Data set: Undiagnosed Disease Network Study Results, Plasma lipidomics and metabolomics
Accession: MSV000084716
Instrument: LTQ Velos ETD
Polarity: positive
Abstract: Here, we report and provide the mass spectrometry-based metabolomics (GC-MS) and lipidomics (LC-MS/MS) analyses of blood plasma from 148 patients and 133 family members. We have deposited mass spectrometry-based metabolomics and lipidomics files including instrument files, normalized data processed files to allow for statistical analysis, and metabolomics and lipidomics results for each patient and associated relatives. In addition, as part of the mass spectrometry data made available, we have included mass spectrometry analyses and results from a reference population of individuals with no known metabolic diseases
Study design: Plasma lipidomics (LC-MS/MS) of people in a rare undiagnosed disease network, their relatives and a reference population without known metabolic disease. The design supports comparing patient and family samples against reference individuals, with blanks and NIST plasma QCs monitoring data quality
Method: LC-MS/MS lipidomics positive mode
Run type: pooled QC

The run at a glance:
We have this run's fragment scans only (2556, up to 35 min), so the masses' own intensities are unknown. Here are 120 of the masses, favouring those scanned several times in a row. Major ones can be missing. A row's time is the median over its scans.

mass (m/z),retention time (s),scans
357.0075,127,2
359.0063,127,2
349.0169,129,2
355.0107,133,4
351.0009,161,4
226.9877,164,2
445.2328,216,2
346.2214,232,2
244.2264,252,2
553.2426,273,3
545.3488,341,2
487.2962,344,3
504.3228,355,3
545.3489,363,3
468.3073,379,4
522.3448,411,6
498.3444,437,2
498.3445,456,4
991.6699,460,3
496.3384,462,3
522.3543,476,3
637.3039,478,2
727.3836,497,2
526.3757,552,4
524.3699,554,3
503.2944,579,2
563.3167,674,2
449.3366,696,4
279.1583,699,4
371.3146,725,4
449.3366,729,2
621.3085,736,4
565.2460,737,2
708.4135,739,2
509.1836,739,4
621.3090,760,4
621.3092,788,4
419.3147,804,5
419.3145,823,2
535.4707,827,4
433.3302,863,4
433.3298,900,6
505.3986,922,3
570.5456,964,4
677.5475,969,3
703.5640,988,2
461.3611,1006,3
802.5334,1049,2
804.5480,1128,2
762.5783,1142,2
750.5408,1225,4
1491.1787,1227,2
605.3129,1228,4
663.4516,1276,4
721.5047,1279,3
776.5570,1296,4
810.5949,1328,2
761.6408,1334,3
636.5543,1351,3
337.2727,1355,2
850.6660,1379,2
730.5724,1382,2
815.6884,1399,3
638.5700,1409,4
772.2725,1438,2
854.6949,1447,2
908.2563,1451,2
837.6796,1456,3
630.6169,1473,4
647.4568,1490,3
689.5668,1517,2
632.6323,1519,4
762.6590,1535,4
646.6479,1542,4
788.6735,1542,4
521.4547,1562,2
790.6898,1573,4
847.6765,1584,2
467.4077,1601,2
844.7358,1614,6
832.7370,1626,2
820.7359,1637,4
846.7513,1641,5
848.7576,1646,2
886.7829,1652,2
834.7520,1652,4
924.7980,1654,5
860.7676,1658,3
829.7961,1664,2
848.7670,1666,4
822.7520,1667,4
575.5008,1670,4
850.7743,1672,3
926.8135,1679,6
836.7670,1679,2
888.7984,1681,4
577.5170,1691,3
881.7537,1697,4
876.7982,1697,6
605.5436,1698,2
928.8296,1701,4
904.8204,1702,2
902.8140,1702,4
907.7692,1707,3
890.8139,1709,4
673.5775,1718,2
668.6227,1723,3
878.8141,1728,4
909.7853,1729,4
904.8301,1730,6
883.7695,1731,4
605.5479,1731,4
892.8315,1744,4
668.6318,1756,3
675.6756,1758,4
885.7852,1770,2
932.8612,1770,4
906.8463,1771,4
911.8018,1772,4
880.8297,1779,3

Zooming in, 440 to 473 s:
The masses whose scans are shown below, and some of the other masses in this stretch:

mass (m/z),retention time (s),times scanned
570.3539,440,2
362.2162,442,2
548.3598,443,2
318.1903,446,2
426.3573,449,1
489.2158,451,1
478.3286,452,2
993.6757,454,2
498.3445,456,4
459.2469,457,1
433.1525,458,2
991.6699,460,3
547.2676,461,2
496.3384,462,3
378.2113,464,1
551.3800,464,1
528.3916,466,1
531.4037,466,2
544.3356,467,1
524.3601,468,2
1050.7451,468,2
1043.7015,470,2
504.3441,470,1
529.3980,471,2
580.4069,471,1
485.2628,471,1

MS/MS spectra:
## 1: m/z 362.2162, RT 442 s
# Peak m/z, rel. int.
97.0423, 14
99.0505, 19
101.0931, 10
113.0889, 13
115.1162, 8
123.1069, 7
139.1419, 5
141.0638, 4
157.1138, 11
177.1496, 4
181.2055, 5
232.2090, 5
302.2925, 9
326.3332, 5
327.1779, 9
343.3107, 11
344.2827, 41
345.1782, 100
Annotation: Composition C17H32NO7+; not identified further. A better scan would help confirm this.

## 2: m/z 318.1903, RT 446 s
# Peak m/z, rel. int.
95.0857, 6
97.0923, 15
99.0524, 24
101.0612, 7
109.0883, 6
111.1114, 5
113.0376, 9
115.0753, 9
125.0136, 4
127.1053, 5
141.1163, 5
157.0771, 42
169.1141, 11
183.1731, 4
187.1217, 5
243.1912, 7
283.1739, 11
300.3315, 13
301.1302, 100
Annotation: Composition C15H28NO6+; not identified further. A better scan would help confirm this. Much of the strong signal is not assigned to this ion.

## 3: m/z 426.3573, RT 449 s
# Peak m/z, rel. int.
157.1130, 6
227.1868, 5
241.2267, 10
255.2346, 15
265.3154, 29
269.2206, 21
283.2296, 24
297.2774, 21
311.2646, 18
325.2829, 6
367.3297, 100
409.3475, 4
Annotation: Tentative composition C25H48NO4+. A better scan would help confirm this.

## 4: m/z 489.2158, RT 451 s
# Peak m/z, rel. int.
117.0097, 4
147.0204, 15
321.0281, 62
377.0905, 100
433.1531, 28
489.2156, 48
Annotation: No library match. Ranked ion formulas (unconfirmed): C23H39O7P2+, score 0.29. Neutral losses: C4H8 to 433.1531.

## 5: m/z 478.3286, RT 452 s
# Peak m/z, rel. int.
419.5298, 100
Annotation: Composition C24H49NO6P+; not identified further. A better scan would help confirm this.

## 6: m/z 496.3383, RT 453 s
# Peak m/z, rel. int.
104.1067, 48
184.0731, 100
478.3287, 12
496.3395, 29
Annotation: Level 3: LPC 16:0 | C24H50NO7P | [M+H]+.
Assigned peaks:
- 104.1067 C5H14NO+
- 184.0731 C5H15NO4P+
- 478.3287 C24H49NO6P+ (H2O lost)
- 496.3395 C24H51NO7P+ (precursor)

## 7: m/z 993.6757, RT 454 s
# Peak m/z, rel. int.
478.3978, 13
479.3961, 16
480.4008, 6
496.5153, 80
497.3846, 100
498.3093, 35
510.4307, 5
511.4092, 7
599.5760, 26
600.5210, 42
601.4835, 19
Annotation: Tentative composition C48H101N2O14P2+. What was isolated is the M+2 isotope of that ion. Estimated probability 0.74.

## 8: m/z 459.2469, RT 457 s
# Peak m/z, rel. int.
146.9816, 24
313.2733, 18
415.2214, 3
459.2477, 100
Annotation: Tentatively C=COP(=O)(O)OCC(O)COC(=O)CCCCCCCCCCCCCCC or a related isomer (C21H41O7P, [M+Na]+). Estimated probability 0.51.
Assigned peaks:
- 146.9816 C2H5NaO4P+
- 313.2733 C19H37O3+ (C2H4NaO4P lost)
- 415.2214 C19H37NaO6P+ (C2H4O lost)
- 459.2477 C21H41NaO7P+ (precursor)
Structure candidates for C21H41O7P [M+Na]+, most likely first:
- C=COP(=O)(O)OCC(O)COC(=O)CCCCCCCCCCCCCCC, p=0.25
- CCCCCCCCCCCCCCCC(=O)OCC(O)COP1(=O)OCCO1 (in silico), p=0.10
- not listed, p=0.65

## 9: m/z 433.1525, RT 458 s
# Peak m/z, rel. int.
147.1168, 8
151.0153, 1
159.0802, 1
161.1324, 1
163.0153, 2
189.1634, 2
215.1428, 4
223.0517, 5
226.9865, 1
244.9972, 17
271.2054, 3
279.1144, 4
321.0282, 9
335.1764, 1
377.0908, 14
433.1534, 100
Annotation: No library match. Ranked ion formulas (unconfirmed): C24H27NaO4P+, score 0.29. Neutral losses: C4H8 to 377.0908. Low-mass fragments fit 161.1324 C12H17+, 147.1168 C11H15+.

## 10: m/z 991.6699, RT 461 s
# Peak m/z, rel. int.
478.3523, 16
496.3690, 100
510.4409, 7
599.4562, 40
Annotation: Appears at about the same time as scan 6, and the two masses fit one molecule, C24H50NO7P, as [M+H]+ there and [2M+H]+ here. The ion is then C48H101N2O14P2+.
Assigned peaks:
- 478.3523 C28H48NO5+
- 599.4562 C31H69O6P2+

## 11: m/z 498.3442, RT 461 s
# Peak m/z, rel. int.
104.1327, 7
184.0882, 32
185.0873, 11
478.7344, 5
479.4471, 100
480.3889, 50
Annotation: Tentative composition C24H51NO7P+. What was isolated is the M+2 isotope of that ion.

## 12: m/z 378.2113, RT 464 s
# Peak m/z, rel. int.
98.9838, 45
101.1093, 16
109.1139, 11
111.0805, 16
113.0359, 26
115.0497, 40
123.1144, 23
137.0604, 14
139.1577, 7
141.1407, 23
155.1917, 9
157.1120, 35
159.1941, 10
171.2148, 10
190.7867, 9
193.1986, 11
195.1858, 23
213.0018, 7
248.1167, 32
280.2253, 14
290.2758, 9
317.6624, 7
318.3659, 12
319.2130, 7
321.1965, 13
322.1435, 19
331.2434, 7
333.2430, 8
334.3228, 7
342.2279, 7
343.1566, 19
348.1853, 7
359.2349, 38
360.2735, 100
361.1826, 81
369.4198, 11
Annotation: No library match. Formula: undetermined. Low-mass fragments fit 115.0497 C4H7N2O2+, 111.0805 C7H11O+.

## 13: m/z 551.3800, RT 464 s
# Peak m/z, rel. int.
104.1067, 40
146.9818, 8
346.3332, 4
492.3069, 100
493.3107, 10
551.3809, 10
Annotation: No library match. Formula: undetermined. Neutral losses: C3H9N to 492.3069. Low-mass fragments fit 104.1067 C5H14NO+. Possible markers: 104.1067 (choline).

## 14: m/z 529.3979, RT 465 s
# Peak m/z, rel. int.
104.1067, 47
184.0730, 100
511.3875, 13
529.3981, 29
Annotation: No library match. Ranked ion formulas (unconfirmed): C32H53N2O4+, score 0.82; C25H58N2O7P+, score 0.15. The first would be C32H52N2O4 as [M+H]+. If C32H53N2O4+: fragment formulas: 511.3875 C32H51N2O3+, 104.1067 C5H14NO+. Neutral losses: H2O to 511.3875.

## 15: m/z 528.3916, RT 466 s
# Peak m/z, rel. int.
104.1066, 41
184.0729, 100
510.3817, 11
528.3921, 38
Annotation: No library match. Ranked ion formulas (unconfirmed): C28H55N3O4P+, score 0.08. Neutral losses: H2O to 510.3817. Low-mass fragments fit 104.1066 C5H14NO+. Possible markers: 104.1066 (choline).

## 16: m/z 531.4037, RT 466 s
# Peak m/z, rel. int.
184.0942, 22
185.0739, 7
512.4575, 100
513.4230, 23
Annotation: Tentative composition C33H55O5+. A better scan would help confirm this. Much of the strong signal is not assigned to this ion.

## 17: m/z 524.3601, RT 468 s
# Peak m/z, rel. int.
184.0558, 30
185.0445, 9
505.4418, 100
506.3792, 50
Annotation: Tentative composition C26H53NO7P+. What was isolated is the M+2 isotope of that ion.

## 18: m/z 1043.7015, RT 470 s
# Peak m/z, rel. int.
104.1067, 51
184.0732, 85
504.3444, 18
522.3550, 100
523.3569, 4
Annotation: Composition C52H105N2O14P2+; not identified further. Estimated probability 0.99. Likely class: Glycerophospholipids.
Assigned peaks:
- 104.1067 C5H14NO+
- 184.0732 C5H15NO4P+

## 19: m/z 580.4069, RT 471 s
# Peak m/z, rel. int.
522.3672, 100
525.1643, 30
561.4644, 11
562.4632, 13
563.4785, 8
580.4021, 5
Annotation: Tentative composition C28H59N3O7P+. A better scan would help confirm this. Estimated probability 0.72.

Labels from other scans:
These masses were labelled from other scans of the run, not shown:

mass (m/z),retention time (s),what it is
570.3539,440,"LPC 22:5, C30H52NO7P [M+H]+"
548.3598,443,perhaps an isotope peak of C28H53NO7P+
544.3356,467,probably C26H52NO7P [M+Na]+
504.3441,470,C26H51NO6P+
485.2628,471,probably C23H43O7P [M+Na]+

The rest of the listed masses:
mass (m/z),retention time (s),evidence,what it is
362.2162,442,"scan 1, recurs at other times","probably C17H32NO7+ (perhaps background, or a peak's tail)"
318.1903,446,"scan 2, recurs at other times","probably C15H28NO6+ (the spectrum may be mixed) (perhaps background, or a peak's tail)"
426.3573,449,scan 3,tentatively C25H48NO4+
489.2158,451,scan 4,no label
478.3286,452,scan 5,probably C24H49NO6P+
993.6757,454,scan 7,perhaps an isotope peak of C48H101N2O14P2+
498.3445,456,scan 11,perhaps an isotope peak of C24H51NO7P+
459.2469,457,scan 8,"tentatively C=COP(=O)(O)OCC(O)COC(=O)CCCCCCCCCCCCCCC or an isomer, C21H41O7P [M+Na]+"
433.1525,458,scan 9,no label
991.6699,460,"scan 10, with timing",probably [2M+H]+ of the molecule that gives 496.3384 (LPC 16:0)
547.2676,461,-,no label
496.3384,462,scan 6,"LPC 16:0, C24H50NO7P [M+H]+"
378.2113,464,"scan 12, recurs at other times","no label (perhaps background, or a peak's tail)"
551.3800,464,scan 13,no label
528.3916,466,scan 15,no label
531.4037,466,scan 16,tentatively C33H55O5+ (the spectrum may be mixed)
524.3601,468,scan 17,perhaps an isotope peak of C26H53NO7P+
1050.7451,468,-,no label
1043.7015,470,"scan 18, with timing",probably [2M+H]+ of the molecule that gives 544.3356 (C26H52NO7P)
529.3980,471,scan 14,no label
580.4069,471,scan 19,tentatively C28H59N3O7P+

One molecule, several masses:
- At 462 s, 2 masses probably come from one molecule, LPC 16:0 (C24H50NO7P): 496.3384 [M+H]+ and 991.6699 [2M+H]+.
- At 467 s, 2 masses probably come from one molecule, C26H52NO7P: 544.3356 [M+Na]+ and 1043.7015 [2M+H]+.